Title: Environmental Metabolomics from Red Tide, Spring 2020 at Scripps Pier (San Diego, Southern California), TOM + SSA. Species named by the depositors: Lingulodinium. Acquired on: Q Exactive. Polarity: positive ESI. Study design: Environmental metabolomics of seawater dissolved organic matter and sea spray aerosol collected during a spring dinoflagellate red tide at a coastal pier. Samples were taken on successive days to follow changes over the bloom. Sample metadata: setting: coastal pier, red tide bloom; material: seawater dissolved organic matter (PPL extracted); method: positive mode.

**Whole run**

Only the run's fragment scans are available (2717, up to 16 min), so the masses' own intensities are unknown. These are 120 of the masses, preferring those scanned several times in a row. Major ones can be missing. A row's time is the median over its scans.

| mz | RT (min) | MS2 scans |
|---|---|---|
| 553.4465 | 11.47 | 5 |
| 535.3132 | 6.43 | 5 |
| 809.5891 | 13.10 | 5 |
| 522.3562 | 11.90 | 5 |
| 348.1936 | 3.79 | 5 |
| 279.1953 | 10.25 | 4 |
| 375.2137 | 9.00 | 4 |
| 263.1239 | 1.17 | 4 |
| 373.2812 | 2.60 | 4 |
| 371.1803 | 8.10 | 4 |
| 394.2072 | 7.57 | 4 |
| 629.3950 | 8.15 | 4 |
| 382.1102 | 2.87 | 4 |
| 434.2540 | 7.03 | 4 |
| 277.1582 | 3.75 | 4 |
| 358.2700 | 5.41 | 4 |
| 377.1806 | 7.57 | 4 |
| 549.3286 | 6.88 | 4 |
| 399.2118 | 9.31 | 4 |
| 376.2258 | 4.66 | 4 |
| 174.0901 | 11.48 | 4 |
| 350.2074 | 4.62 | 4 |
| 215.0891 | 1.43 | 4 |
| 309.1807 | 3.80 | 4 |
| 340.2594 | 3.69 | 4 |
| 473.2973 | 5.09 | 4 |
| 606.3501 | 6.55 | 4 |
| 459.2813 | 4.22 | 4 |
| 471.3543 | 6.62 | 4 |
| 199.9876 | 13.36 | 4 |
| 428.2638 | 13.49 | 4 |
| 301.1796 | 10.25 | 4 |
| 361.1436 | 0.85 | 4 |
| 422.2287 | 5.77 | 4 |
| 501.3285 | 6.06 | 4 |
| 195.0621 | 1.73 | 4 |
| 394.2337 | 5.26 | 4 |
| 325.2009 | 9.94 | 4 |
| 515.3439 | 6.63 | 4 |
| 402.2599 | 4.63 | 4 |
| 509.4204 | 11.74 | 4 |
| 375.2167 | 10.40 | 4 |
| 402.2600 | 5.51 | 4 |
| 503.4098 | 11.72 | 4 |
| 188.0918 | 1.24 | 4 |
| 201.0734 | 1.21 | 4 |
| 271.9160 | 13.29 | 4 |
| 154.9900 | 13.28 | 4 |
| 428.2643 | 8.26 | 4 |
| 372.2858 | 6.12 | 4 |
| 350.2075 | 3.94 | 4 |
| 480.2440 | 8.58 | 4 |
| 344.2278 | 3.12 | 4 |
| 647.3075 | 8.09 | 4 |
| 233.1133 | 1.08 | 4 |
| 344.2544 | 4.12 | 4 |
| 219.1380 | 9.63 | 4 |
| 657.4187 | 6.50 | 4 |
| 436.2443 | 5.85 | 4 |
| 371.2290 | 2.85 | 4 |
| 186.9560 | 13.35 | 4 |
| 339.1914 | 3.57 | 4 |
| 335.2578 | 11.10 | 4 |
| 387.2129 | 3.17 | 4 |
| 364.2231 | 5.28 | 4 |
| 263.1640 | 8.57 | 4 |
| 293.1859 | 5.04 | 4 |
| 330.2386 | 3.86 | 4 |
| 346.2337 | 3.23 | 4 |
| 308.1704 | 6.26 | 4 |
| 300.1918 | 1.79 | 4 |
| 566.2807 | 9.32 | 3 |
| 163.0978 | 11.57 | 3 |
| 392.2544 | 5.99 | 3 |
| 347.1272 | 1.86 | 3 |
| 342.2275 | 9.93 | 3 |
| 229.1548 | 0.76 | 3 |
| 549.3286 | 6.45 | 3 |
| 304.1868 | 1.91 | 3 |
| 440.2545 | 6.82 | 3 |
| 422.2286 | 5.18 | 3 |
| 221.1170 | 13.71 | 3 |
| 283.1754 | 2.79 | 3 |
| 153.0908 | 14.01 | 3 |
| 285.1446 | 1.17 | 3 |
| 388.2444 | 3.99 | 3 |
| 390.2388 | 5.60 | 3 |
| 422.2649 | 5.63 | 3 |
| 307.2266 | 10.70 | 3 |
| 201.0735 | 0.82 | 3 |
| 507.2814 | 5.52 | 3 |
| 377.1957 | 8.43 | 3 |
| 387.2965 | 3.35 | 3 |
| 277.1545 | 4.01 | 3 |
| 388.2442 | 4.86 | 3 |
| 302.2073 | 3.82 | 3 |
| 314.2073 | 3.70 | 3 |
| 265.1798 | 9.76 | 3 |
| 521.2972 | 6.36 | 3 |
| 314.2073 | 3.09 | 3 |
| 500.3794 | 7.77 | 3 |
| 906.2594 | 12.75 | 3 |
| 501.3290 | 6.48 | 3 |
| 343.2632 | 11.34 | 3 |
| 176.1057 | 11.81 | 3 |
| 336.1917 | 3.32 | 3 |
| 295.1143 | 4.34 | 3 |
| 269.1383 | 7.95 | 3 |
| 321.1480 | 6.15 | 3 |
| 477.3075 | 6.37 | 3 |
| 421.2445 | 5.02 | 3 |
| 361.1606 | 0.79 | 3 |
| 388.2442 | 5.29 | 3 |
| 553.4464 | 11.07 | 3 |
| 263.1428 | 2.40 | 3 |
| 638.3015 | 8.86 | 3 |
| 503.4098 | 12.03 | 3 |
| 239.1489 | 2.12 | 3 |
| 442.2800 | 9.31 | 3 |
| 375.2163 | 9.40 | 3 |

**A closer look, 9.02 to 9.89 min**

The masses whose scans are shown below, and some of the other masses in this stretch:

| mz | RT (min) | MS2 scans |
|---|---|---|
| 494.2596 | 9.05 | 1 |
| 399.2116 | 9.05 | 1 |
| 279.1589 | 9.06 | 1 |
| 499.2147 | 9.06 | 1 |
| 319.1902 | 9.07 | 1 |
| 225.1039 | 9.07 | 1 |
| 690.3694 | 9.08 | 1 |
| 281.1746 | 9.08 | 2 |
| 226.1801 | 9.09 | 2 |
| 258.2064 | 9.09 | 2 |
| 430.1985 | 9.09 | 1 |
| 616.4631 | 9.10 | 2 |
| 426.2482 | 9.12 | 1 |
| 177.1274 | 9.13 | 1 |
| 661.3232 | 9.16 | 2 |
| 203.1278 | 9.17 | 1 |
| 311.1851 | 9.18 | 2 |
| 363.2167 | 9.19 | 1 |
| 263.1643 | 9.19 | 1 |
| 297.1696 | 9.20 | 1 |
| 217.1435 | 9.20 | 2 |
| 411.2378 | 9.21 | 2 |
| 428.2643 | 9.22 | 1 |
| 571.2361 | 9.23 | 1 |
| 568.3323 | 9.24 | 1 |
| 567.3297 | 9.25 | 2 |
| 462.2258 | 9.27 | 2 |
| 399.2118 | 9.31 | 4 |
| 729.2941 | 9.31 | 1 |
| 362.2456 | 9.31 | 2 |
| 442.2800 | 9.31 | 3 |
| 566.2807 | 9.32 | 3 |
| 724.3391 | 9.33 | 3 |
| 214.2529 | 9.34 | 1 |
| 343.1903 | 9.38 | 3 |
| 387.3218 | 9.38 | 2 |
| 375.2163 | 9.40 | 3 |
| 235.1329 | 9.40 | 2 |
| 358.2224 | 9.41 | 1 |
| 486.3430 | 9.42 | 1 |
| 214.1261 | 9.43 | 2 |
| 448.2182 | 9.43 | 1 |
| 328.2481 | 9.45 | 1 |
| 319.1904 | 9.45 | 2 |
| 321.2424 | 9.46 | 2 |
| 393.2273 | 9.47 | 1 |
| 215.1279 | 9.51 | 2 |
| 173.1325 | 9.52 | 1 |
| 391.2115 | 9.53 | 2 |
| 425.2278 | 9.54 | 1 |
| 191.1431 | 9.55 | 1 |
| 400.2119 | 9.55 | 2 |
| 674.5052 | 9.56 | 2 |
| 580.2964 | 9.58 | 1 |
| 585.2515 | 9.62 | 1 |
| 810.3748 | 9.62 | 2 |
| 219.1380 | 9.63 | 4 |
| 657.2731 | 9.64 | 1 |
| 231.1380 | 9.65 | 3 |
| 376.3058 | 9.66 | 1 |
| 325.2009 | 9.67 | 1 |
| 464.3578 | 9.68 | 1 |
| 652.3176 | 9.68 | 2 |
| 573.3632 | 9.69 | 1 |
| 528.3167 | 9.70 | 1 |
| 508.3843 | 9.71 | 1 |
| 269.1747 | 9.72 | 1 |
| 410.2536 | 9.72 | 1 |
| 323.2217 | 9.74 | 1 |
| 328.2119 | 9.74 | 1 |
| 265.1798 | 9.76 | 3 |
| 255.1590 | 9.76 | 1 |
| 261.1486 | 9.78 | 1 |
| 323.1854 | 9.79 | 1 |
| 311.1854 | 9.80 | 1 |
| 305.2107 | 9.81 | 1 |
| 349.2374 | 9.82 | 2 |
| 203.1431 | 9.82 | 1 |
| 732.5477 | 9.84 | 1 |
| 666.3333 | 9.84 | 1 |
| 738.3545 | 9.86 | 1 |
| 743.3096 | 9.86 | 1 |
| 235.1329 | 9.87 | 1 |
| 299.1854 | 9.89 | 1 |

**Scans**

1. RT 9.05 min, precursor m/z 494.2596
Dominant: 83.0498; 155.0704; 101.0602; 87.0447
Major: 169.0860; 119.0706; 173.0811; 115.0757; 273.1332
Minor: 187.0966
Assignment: C22H40NO11+; most likely C22H36O11 as [M+NH4]+. No structure assigned. Likely class: Carboxylic acids and derivatives.
Assigned peaks: 83.0498 C5H7O+; 87.0447 C4H7O2+; 101.0602 C5H9O2+; 115.0757 C6H11O2+; 119.0706 C5H11O3+; 155.0704 C8H11O3+; 169.0860 C9H13O3+; 173.0811 C8H13O4+; 187.0966 C9H15O4+; 273.1332 C13H21O6+

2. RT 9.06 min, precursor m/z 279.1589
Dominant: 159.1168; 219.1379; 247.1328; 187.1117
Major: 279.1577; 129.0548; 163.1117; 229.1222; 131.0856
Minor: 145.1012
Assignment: The ion is C16H23O4+.
Assigned peaks: 129.0548 C6H9O3+; 131.0856 C10H11+; 145.1012 C11H13+; 159.1168 C12H15+; 163.1117 C11H15O+; 187.1117 C13H15O+; 219.1379 C14H19O2+; 229.1222 C15H17O2+; 247.1328 C15H19O3+; 279.1577 C16H23O4+ (precursor)

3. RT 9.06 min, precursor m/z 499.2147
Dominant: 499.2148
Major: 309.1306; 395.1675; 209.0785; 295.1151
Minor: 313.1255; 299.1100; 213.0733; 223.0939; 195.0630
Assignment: Elutes with scan 1, and together they fit one molecule, C22H36O11, as [M+NH4]+ there and [M+Na]+ here. The ion is then C22H36NaO11+.
Assigned peaks: 195.0630 C8H12NaO4+; 209.0785 C9H14NaO4+; 213.0733 C8H14NaO5+; 223.0939 C10H16NaO4+; 295.1151 C13H20NaO6+; 299.1100 C12H20NaO7+; 309.1306 C14H22NaO6+; 313.1255 C13H22NaO7+; 395.1675 C18H28NaO8+; 499.2148 C22H36NaO11+ (precursor)

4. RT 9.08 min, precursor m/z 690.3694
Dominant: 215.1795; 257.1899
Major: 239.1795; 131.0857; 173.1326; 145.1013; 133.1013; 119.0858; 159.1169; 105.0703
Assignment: The ion is C33H56NO14+. Likely class: Glycerolipids.
Assigned peaks: 105.0703 C8H9+; 119.0858 C9H11+; 131.0857 C10H11+; 133.1013 C10H13+; 145.1013 C11H13+; 159.1169 C12H15+; 173.1326 C13H17+; 215.1795 C16H23+; 239.1795 C18H23+; 257.1899 C18H25O+

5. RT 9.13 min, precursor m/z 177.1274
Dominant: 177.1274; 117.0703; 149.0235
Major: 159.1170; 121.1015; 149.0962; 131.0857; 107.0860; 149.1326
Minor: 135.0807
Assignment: The ion is C12H17O+.
Assigned peaks: 107.0860 C8H11+; 117.0703 C9H9+; 121.1015 C9H13+; 131.0857 C10H11+; 135.0807 C9H11O+; 149.0962 C10H13O+; 149.1326 C11H17+; 159.1170 C12H15+; 177.1274 C12H17O+ (precursor)

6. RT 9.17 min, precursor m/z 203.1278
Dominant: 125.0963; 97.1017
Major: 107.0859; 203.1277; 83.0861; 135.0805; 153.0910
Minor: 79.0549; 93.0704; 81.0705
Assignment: The ion is C10H19O4+. May be an in-source fragment.
Assigned peaks: 79.0549 C6H7+; 81.0705 C6H9+; 83.0861 C6H11+; 93.0704 C7H9+; 97.1017 C7H13+; 107.0859 C8H11+; 125.0963 C8H13O+; 135.0805 C9H11O+; 153.0910 C9H13O2+; 203.1277 C10H19O4+ (precursor)

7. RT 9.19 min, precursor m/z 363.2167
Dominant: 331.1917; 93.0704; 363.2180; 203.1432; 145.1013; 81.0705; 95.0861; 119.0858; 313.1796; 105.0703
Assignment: C21H31O5+; most likely C21H30O5 as [M+H]+. No structure assigned.
Assigned peaks: 81.0705 C6H9+; 93.0704 C7H9+; 95.0861 C7H11+; 105.0703 C8H9+; 119.0858 C9H11+; 145.1013 C11H13+; 203.1432 C14H19O+; 313.1796 C20H25O3+; 331.1917 C20H27O4+; 363.2180 C21H31O5+ (precursor)
Possible structures for C21H30O5 [M+H]+ (probability): COC1C=C(CCC2(C)C(C)CCC3(C)C(C(=O)O)=CCCC32)C(=O)O1 (0.06); COC1OC(=O)C=C1CCC1(C)C(C)CCC2(C)C(C(=O)O)=CCCC21 (0.04); none of these (0.90)

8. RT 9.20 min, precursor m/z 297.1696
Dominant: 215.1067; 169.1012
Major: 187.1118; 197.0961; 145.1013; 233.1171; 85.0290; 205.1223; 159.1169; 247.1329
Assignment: C16H25O5+; most likely C16H24O5 as [M+H]+. No structure assigned.
Assigned peaks: 85.0290 C4H5O2+; 145.1013 C11H13+; 159.1169 C12H15+; 169.1012 C13H13+; 187.1118 C13H15O+; 197.0961 C14H13O+; 205.1223 C13H17O2+; 215.1067 C14H15O2+; 233.1171 C14H17O3+; 247.1329 C15H19O3+

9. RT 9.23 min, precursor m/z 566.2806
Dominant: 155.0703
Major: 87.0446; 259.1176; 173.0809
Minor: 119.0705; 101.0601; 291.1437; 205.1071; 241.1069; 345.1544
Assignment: C25H44NO13+; most likely C25H40O13 as [M+NH4]+. No structure assigned. Likely class: Carboxylic acids and derivatives.
Assigned peaks: 87.0446 C4H7O2+; 101.0601 C5H9O2+; 119.0705 C5H11O3+; 155.0703 C8H11O3+; 173.0809 C8H13O4+; 205.1071 C9H17O5+; 241.1069 C12H17O5+; 259.1176 C12H19O6+; 291.1437 C13H23O7+; 345.1544 C16H25O8+
Possible structures for C25H40O13 [M+NH4]+ (probability): COC(=O)CC(C)OC(=O)CC(C)OC(=O)CC(C)OC(=O)CC(C)OC(=O)CC(C)OC(=O)CC(C)O (in silico) (0.16); none of these (0.84)

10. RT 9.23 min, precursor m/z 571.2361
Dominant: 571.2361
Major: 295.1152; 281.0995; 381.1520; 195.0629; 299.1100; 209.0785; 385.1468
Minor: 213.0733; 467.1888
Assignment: C25H40NaO13+; most likely C25H40O13 as [M+Na]+. No structure assigned. Likely class: Carboxylic acids and derivatives.
Assigned peaks: 195.0629 C8H12NaO4+; 209.0785 C9H14NaO4+; 213.0733 C8H14NaO5+; 281.0995 C12H18NaO6+; 295.1152 C13H20NaO6+; 299.1100 C12H20NaO7+; 381.1520 C17H26NaO8+; 385.1468 C16H26NaO9+; 467.1888 C21H32NaO10+; 571.2361 C25H40NaO13+ (precursor)
Possible structures for C25H40O13 [M+Na]+ (probability): COC(=O)CC(C)OC(=O)CC(C)OC(=O)CC(C)OC(=O)CC(C)OC(=O)CC(C)OC(=O)CC(C)O (in silico) (0.18); CCC(O)C(=O)OC(CC)C(=O)OC(CC)C(=O)OC(CC)C(=O)OC(CC)C(=O)OC(CC)C(=O)OC (0.04); none of these (0.78)

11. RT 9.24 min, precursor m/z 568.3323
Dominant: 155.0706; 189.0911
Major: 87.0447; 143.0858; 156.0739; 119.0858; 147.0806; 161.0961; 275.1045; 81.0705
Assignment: Ion formula probably C26H50NO12+.
Assigned peaks: 81.0705 C6H9+; 87.0447 C4H7O2+; 119.0858 C9H11+; 143.0858 C11H11+; 147.0806 C10H11O+; 155.0706 C8H11O3+; 161.0961 C11H13O+; 189.0911 C12H13O2+

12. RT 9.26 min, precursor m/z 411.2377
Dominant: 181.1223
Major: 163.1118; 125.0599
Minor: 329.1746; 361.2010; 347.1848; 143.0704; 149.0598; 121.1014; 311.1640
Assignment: C22H35O7+; most likely C22H34O7 as [M+H]+. No structure assigned.
Assigned peaks: 121.1014 C9H13+; 125.0599 C7H9O2+; 143.0704 C7H11O3+; 149.0598 C9H9O2+; 163.1118 C11H15O+; 181.1223 C11H17O2+; 311.1640 C20H23O3+; 329.1746 C20H25O4+; 347.1848 C20H27O5+; 361.2010 C21H29O5+

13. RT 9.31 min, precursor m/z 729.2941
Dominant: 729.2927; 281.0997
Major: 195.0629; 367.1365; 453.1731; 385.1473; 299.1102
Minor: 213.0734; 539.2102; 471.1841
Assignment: C32H50NaO17+; most likely C32H50O17 as [M+Na]+. No structure assigned.
Assigned peaks: 195.0629 C8H12NaO4+; 213.0734 C8H14NaO5+; 281.0997 C12H18NaO6+; 299.1102 C12H20NaO7+; 367.1365 C16H24NaO8+; 385.1473 C16H26NaO9+; 453.1731 C20H30NaO10+; 471.1841 C20H32NaO11+; 539.2102 C24H36NaO12+; 729.2927 C32H50NaO17+ (precursor)
Possible structures for C32H50O17 [M+Na]+ (probability): CC(O)CC(=O)OC(C)CC(=O)OC(C)CC(=O)OC(C)CC(=O)OC(C)CC(=O)OC(C)CC(=O)OC(C)CC(=O)OC(C)CC(=O)O (in silico) (0.21); CCC(O)C(=O)OC(CC)C(=O)OC(CC)C(=O)OC(CC)C(=O)OC(CC)C(=O)OC(CC)C(=O)OC(CC)C(=O)OC(CC)C(=O)O (0.07); none of these (0.72)

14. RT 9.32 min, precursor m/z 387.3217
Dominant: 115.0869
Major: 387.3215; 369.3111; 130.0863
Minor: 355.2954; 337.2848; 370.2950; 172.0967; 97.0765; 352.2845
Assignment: C21H43N2O4+; most likely C21H42N2O4 as [M+H]+. No structure assigned. Likely class: Carboxylic acids and derivatives.
Assigned peaks: 97.0765 C5H9N2+; 115.0869 C5H11N2O+; 130.0863 C6H12NO2+; 172.0967 C8H14NO3+; 337.2848 C20H37N2O2+; 352.2845 C21H38NO3+; 355.2954 C20H39N2O3+; 369.3111 C21H41N2O3+; 370.2950 C21H40NO4+; 387.3215 C21H43N2O4+ (precursor)

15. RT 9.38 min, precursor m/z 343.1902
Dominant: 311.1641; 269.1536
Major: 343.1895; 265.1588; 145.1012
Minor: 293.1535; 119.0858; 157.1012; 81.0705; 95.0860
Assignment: The ion is C21H27O4+.
Assigned peaks: 81.0705 C6H9+; 95.0860 C7H11+; 119.0858 C9H11+; 145.1012 C11H13+; 157.1012 C12H13+; 265.1588 C19H21O+; 269.1536 C18H21O2+; 293.1535 C20H21O2+; 311.1641 C20H23O3+; 343.1895 C21H27O4+ (precursor)

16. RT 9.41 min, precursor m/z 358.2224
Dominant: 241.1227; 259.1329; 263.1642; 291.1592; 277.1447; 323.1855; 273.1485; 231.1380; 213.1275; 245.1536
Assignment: Losses from the precursor: H2O + NH3 to 323.1855. Tentative formulas, best first: C18H32NO6+, score 0.69. Under C18H32NO6+: fragments: 323.1855 C18H27O5+, 291.1592 C17H23O4+, 277.1447 C16H21O4+, 273.1485 C17H21O3+, 263.1642 C16H23O3+, 259.1329 C16H19O3+, 245.1536 C16H21O2+, 241.1227 C16H17O2+, 231.1380 C15H19O2+, 213.1275 C15H17O+.

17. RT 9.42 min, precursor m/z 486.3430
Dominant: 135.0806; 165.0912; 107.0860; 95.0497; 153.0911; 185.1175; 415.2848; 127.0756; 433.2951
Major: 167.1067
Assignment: Ion formula probably C26H48NO7+.
Assigned peaks: 95.0497 C6H7O+; 107.0860 C8H11+; 127.0756 C7H11O2+; 135.0806 C9H11O+; 153.0911 C9H13O2+; 165.0912 C10H13O2+; 167.1067 C10H15O2+; 185.1175 C10H17O3+; 415.2848 C26H39O4+; 433.2951 C26H41O5+

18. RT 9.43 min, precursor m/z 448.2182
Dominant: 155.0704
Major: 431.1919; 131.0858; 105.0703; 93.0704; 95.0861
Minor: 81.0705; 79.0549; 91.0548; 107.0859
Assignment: C20H34NO10+; most likely C20H30O10 as [M+NH4]+. No structure assigned.
Assigned peaks: 79.0549 C6H7+; 81.0705 C6H9+; 91.0548 C7H7+; 93.0704 C7H9+; 95.0861 C7H11+; 105.0703 C8H9+; 107.0859 C8H11+; 131.0858 C10H11+; 155.0704 C8H11O3+; 431.1919 C20H31O10+
Possible structures for C20H30O10 [M+NH4]+ (probability): CC1CC(=O)OC(C)CC(=O)OC(C)CC(=O)OC(C)CC(=O)OC(C)CC(=O)O1 (0.47); none of these (0.53)

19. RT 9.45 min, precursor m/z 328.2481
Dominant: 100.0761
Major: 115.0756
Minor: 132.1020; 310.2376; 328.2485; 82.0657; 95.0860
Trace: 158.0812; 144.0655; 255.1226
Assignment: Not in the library, but it fragments like 3-hydroxyundecanoyl 2-aminopentanoic acid (CCCCCCCCC(O)CC(=O)NC(CCC)C(=O)O) offset by +26.0157 = +C2H2. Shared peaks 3, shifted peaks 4. Likely C18H33NO4, observed as [M+H]+. The formula is firmer than the structure.
Assigned peaks: 82.0657 C5H8N+; 95.0860 C7H11+; 100.0761 C5H10NO+; 144.0655 C6H10NO3+; 310.2376 C18H32NO3+; 328.2485 C18H34NO4+ (precursor)

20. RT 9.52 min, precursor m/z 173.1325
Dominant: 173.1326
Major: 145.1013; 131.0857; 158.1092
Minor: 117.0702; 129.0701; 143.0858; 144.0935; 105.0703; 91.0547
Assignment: The ion is C13H17+.
Assigned peaks: 91.0547 C7H7+; 105.0703 C8H9+; 117.0702 C9H9+; 129.0701 C10H9+; 131.0857 C10H11+; 143.0858 C11H11+; 144.0935 C11H12+•; 145.1013 C11H13+; 158.1092 C12H14+•; 173.1326 C13H17+ (precursor)

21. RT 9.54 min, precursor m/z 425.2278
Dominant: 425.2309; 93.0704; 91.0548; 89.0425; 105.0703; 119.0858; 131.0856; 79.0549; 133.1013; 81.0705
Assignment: Small ions: 133.1013 C10H13+, 131.0856 C10H11+, 119.0858 C9H11+, 105.0703 C8H9+, 93.0704 C7H9+, 91.0548 C7H7+, 81.0705 C6H9+. Possible markers: 91.0548 (benzyl or tropylium).

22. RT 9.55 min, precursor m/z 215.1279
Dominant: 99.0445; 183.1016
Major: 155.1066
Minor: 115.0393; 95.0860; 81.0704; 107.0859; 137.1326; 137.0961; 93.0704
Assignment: The ion is C11H19O4+.
Assigned peaks: 81.0704 C6H9+; 93.0704 C7H9+; 95.0860 C7H11+; 99.0445 C5H7O2+; 107.0859 C8H11+; 115.0393 C5H7O3+; 137.0961 C9H13O+; 137.1326 C10H17+; 155.1066 C9H15O2+; 183.1016 C10H15O3+

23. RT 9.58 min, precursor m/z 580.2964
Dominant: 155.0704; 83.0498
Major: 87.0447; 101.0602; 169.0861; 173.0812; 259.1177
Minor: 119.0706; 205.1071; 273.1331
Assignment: C26H46NO13+; most likely C26H42O13 as [M+NH4]+. No structure assigned.
Assigned peaks: 83.0498 C5H7O+; 87.0447 C4H7O2+; 101.0602 C5H9O2+; 119.0706 C5H11O3+; 155.0704 C8H11O3+; 169.0861 C9H13O3+; 173.0812 C8H13O4+; 205.1071 C9H17O5+; 259.1177 C12H19O6+; 273.1331 C13H21O6+

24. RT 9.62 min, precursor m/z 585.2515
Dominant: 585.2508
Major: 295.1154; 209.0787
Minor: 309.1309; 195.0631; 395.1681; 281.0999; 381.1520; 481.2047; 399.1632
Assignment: Comes out with scan 23, and the two masses fit one molecule, C26H42O13, as [M+NH4]+ there and [M+Na]+ here. Going by this scan only: No annotation.

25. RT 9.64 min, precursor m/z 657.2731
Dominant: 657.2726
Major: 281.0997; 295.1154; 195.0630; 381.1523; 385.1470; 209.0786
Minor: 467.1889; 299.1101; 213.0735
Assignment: C29H46NaO15+; most likely C29H46O15 as [M+Na]+. No structure assigned. Likely class: Carboxylic acids and derivatives.
Assigned peaks: 195.0630 C8H12NaO4+; 209.0786 C9H14NaO4+; 213.0735 C8H14NaO5+; 281.0997 C12H18NaO6+; 295.1154 C13H20NaO6+; 299.1101 C12H20NaO7+; 381.1523 C17H26NaO8+; 385.1470 C16H26NaO9+; 467.1889 C21H32NaO10+; 657.2726 C29H46NaO15+ (precursor)
Possible structures for C29H46O15 [M+Na]+ (probability): COC(=O)CC(C)OC(=O)CC(C)OC(=O)CC(C)OC(=O)CC(C)OC(=O)CC(C)OC(=O)CC(C)OC(=O)CC(C)O (in silico) (0.18); none of these (0.82)

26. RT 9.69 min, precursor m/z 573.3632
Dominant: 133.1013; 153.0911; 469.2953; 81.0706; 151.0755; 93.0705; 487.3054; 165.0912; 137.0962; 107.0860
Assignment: Ion formula probably C30H53O10+.
Assigned peaks: 81.0706 C6H9+; 93.0705 C7H9+; 107.0860 C8H11+; 133.1013 C10H13+; 137.0962 C9H13O+; 151.0755 C9H11O2+; 153.0911 C9H13O2+; 165.0912 C10H13O2+; 469.2953 C29H41O5+; 487.3054 C29H43O6+

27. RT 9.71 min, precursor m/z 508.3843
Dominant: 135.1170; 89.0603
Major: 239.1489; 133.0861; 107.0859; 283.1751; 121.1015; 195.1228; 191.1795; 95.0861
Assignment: C26H54NO8+; most likely C26H50O8 as [M+NH4]+. No structure assigned.
Assigned peaks: 89.0603 C4H9O2+; 95.0861 C7H11+; 107.0859 C8H11+; 121.1015 C9H13+; 133.0861 C6H13O3+; 135.1170 C10H15+; 191.1795 C14H23+; 195.1228 C8H19O5+; 239.1489 C10H23O6+; 283.1751 C12H27O7+

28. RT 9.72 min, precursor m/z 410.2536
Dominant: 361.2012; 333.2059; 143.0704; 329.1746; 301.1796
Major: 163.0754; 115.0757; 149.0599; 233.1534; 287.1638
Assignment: C22H36NO6+; most likely C22H32O6 as [M+NH4]+. No structure assigned.
Assigned peaks: 115.0757 C6H11O2+; 143.0704 C7H11O3+; 149.0599 C9H9O2+; 163.0754 C10H11O2+; 233.1534 C15H21O2+; 301.1796 C19H25O3+; 329.1746 C20H25O4+; 333.2059 C20H29O4+; 361.2012 C21H29O5+

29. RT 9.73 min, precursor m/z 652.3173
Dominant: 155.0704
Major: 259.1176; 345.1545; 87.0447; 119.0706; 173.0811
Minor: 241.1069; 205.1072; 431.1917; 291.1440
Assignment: Appears at about the same time as scan 25, and the two masses fit one molecule, C29H46O15, as [M+Na]+ there and [M+NH4]+ here. So this ion is probably C29H50NO15+.
Assigned peaks: 87.0447 C4H7O2+; 119.0706 C5H11O3+; 155.0704 C8H11O3+; 173.0811 C8H13O4+; 205.1072 C9H17O5+; 241.1069 C12H17O5+; 259.1176 C12H19O6+; 291.1440 C13H23O7+; 345.1545 C16H25O8+; 431.1917 C20H31O10+
Possible structures for C29H46O15 [M+NH4]+ (probability): COC(=O)CC(C)OC(=O)CC(C)OC(=O)CC(C)OC(=O)CC(C)OC(=O)CC(C)OC(=O)CC(C)OC(=O)CC(C)O (in silico) (0.15); none of these (0.85)

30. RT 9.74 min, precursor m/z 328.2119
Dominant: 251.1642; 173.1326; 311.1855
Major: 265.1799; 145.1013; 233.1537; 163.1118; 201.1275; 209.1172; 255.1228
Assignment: C17H30NO5+; most likely C17H26O5 as [M+NH4]+. No structure assigned.
Assigned peaks: 145.1013 C11H13+; 163.1118 C11H15O+; 173.1326 C13H17+; 201.1275 C14H17O+; 209.1172 C12H17O3+; 233.1537 C15H21O2+; 251.1642 C15H23O3+; 255.1228 C13H19O5+; 265.1799 C16H25O3+; 311.1855 C17H27O5+
Possible structures for C17H26O5 [M+NH4]+ (probability): COC(=O)C1(C)CCCC2(C)C3CC(=O)OC3(CO)CCC12 (0.06); COC(=O)CC1C(=O)CCC2C(C)(C(=O)OC)CCCC12C (0.04); none of these (0.90)

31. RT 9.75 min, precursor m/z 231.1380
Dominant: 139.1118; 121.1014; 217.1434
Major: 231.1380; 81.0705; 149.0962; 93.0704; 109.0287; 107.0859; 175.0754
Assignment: The ion is C15H19O2+.
Assigned peaks: 81.0705 C6H9+; 93.0704 C7H9+; 107.0859 C8H11+; 109.0287 C6H5O2+; 121.1014 C9H13+; 139.1118 C9H15O+; 149.0962 C10H13O+; 175.0754 C11H11O2+; 231.1380 C15H19O2+ (precursor)

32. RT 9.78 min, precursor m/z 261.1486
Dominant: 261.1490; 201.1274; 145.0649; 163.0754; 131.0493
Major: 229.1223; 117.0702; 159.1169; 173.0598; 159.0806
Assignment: The ion is C16H21O3+.
Assigned peaks: 117.0702 C9H9+; 131.0493 C9H7O+; 145.0649 C10H9O+; 159.0806 C11H11O+; 159.1169 C12H15+; 163.0754 C10H11O2+; 173.0598 C11H9O2+; 201.1274 C14H17O+; 229.1223 C15H17O2+; 261.1490 C16H21O3+ (precursor)

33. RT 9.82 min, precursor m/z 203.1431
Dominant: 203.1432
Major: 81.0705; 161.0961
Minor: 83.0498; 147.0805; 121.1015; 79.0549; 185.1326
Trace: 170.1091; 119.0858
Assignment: The ion is C14H19O+.
Assigned peaks: 79.0549 C6H7+; 81.0705 C6H9+; 83.0498 C5H7O+; 119.0858 C9H11+; 121.1015 C9H13+; 147.0805 C10H11O+; 161.0961 C11H13O+; 170.1091 C13H14+•; 185.1326 C14H17+; 203.1432 C14H19O+ (precursor)

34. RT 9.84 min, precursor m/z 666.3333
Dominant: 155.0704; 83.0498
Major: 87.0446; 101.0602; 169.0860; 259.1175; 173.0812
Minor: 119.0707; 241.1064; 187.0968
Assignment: C30H52NO15+; most likely C30H48O15 as [M+NH4]+. No structure assigned. Likely class: Carboxylic acids and derivatives.
Assigned peaks: 83.0498 C5H7O+; 87.0446 C4H7O2+; 101.0602 C5H9O2+; 119.0707 C5H11O3+; 155.0704 C8H11O3+; 169.0860 C9H13O3+; 173.0812 C8H13O4+; 187.0968 C9H15O4+; 241.1064 C12H17O5+; 259.1175 C12H19O6+

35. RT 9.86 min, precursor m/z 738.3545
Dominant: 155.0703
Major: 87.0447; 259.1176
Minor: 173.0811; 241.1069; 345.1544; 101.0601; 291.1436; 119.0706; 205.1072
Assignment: C33H56NO17+; most likely C33H52O17 as [M+NH4]+. No structure assigned. Likely class: Carboxylic acids and derivatives.
Assigned peaks: 87.0447 C4H7O2+; 101.0601 C5H9O2+; 119.0706 C5H11O3+; 155.0703 C8H11O3+; 173.0811 C8H13O4+; 205.1072 C9H17O5+; 241.1069 C12H17O5+; 259.1176 C12H19O6+; 291.1436 C13H23O7+; 345.1544 C16H25O8+
Possible structures for C33H52O17 [M+NH4]+ (probability): COC(=O)CC(C)OC(=O)CC(C)OC(=O)CC(C)OC(=O)CC(C)OC(=O)CC(C)OC(=O)CC(C)OC(=O)CC(C)OC(=O)CC(C)O (in silico) (0.19); none of these (0.81)

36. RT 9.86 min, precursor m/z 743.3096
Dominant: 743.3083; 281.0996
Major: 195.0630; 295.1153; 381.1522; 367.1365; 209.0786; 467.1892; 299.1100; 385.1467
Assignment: Comes out with scan 35, and together they fit one molecule, C33H52O17, as [M+NH4]+ there and [M+Na]+ here. That would make the ion C33H52NaO17+.
Assigned peaks: 195.0630 C8H12NaO4+; 209.0786 C9H14NaO4+; 281.0996 C12H18NaO6+; 295.1153 C13H20NaO6+; 299.1100 C12H20NaO7+; 367.1365 C16H24NaO8+; 381.1522 C17H26NaO8+; 385.1467 C16H26NaO9+; 467.1892 C21H32NaO10+; 743.3083 C33H52NaO17+ (precursor)
Possible structures for C33H52O17 [M+Na]+ (probability): COC(=O)CC(C)OC(=O)CC(C)OC(=O)CC(C)OC(=O)CC(C)OC(=O)CC(C)OC(=O)CC(C)OC(=O)CC(C)OC(=O)CC(C)O (in silico) (0.16); none of these (0.84)

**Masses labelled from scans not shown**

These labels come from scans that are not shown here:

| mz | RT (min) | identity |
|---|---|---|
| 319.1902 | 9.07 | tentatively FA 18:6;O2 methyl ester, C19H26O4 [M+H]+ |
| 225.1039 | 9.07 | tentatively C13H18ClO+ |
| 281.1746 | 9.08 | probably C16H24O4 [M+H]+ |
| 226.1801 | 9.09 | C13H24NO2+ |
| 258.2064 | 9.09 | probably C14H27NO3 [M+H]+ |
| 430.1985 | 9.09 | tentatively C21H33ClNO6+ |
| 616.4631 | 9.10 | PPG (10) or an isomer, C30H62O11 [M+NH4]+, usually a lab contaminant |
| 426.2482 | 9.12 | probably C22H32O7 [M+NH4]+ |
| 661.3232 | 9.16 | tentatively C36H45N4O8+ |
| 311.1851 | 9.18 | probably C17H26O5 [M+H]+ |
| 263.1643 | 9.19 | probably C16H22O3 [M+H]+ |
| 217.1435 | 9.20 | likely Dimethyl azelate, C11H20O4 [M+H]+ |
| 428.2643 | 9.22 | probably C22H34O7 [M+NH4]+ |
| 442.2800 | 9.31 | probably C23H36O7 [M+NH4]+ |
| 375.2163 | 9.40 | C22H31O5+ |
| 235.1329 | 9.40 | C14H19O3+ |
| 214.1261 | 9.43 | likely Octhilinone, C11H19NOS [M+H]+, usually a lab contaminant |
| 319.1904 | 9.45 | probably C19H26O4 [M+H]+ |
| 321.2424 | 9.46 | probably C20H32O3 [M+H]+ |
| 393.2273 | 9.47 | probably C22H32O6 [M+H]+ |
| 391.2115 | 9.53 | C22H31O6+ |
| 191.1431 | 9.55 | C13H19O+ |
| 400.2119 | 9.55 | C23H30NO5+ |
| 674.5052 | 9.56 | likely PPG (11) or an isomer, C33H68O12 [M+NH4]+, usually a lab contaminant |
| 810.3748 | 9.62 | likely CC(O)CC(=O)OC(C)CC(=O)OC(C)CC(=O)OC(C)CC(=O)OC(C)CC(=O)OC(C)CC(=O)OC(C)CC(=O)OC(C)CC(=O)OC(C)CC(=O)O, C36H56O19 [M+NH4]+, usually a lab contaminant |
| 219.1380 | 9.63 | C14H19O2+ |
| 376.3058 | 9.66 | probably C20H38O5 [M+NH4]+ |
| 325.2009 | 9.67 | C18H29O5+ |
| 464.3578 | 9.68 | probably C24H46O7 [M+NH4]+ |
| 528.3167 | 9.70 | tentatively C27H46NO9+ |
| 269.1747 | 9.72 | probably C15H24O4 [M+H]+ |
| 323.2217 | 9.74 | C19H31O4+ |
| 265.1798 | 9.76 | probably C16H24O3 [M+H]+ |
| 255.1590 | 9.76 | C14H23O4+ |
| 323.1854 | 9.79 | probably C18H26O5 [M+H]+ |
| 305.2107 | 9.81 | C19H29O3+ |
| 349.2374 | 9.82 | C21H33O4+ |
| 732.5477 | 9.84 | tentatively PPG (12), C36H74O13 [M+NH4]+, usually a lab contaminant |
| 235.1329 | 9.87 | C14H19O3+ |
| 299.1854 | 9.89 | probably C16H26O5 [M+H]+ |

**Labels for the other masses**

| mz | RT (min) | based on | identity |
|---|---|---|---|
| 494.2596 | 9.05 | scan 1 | probably C22H36O11 [M+NH4]+ |
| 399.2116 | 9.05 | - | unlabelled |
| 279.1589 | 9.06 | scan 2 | C16H23O4+ |
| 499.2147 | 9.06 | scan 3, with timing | probably [M+Na]+ of the molecule that gives 494.2596 (C22H36O11) |
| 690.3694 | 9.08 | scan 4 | C33H56NO14+ |
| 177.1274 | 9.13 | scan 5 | C12H17O+ |
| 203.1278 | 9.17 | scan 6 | C10H19O4+ |
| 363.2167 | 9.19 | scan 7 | probably C21H30O5 [M+H]+ |
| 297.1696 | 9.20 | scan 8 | probably C16H24O5 [M+H]+ |
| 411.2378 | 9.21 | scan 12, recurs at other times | probably C22H34O7 [M+H]+ (perhaps background, or a peak's tail) |
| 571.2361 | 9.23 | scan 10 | probably C25H40O13 [M+Na]+ |
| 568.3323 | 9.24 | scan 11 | tentatively C26H50NO12+ |
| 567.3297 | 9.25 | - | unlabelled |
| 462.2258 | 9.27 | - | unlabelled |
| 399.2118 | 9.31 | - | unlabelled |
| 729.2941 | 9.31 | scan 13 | probably C32H50O17 [M+Na]+ |
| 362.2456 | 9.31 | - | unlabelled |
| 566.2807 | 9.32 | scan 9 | probably C25H40O13 [M+NH4]+ |
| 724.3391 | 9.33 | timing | probably [M+NH4]+ of the molecule that gives 729.2941 (C32H50O17) |
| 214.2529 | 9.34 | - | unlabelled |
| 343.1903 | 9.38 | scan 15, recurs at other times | C21H27O4+ (perhaps background, or a peak's tail) |
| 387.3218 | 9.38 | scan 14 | probably C21H42N2O4 [M+H]+ |
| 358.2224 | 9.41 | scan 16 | unlabelled |
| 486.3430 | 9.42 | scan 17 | tentatively C26H48NO7+ |
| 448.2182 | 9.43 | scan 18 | probably C20H30O10 [M+NH4]+ |
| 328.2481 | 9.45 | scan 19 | probably C18H33NO4 [M+H]+ |
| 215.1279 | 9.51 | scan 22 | C11H19O4+ |
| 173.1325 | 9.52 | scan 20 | C13H17+ |
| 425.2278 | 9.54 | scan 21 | unlabelled |
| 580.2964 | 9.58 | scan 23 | probably C26H42O13 [M+NH4]+ |
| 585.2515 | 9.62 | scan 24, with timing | probably [M+Na]+ of the molecule that gives 580.2964 (C26H42O13) |
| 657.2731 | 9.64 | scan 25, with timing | probably [M+Na]+ of the molecule that gives 652.3176 (C29H46O15) |
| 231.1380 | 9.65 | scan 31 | C15H19O2+ |
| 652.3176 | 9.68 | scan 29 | probably C29H46O15 [M+NH4]+ |
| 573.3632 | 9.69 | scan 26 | tentatively C30H53O10+ |
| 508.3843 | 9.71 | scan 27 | probably C26H50O8 [M+NH4]+ |
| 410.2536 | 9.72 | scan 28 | probably C22H32O6 [M+NH4]+ |
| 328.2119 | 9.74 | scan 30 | probably C17H26O5 [M+NH4]+ |
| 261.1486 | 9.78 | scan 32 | C16H21O3+ |
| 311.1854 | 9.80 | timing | probably [M+H]+ of the molecule that gives 328.2119 (C17H26O5) |
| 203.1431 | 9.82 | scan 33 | C14H19O+ |
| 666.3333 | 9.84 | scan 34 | probably C30H48O15 [M+NH4]+ |
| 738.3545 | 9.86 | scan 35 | probably C33H52O17 [M+NH4]+ |
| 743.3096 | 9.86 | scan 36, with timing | probably [M+Na]+ of the molecule that gives 738.3545 (C33H52O17) |

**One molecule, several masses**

- At 9.05 min, 2 masses probably come from one molecule, C22H36O11: 494.2596 [M+NH4]+ and 499.2147 [M+Na]+.
- At 9.31 min, 2 masses probably come from one molecule, C32H50O17: 729.2941 [M+Na]+ and 724.3391 [M+NH4]+.
- At 9.58 min, 2 masses probably come from one molecule, C26H42O13: 580.2964 [M+NH4]+ and 585.2515 [M+Na]+.
- At 9.68 min, 2 masses probably come from one molecule, C29H46O15: 652.3176 [M+NH4]+ and 657.2731 [M+Na]+.
- At 9.74 min, 2 masses probably come from one molecule, C17H26O5: 328.2119 [M+NH4]+ and 311.1854 [M+H]+.
- At 9.86 min, 2 masses probably come from one molecule, C33H52O17: 738.3545 [M+NH4]+ and 743.3096 [M+Na]+.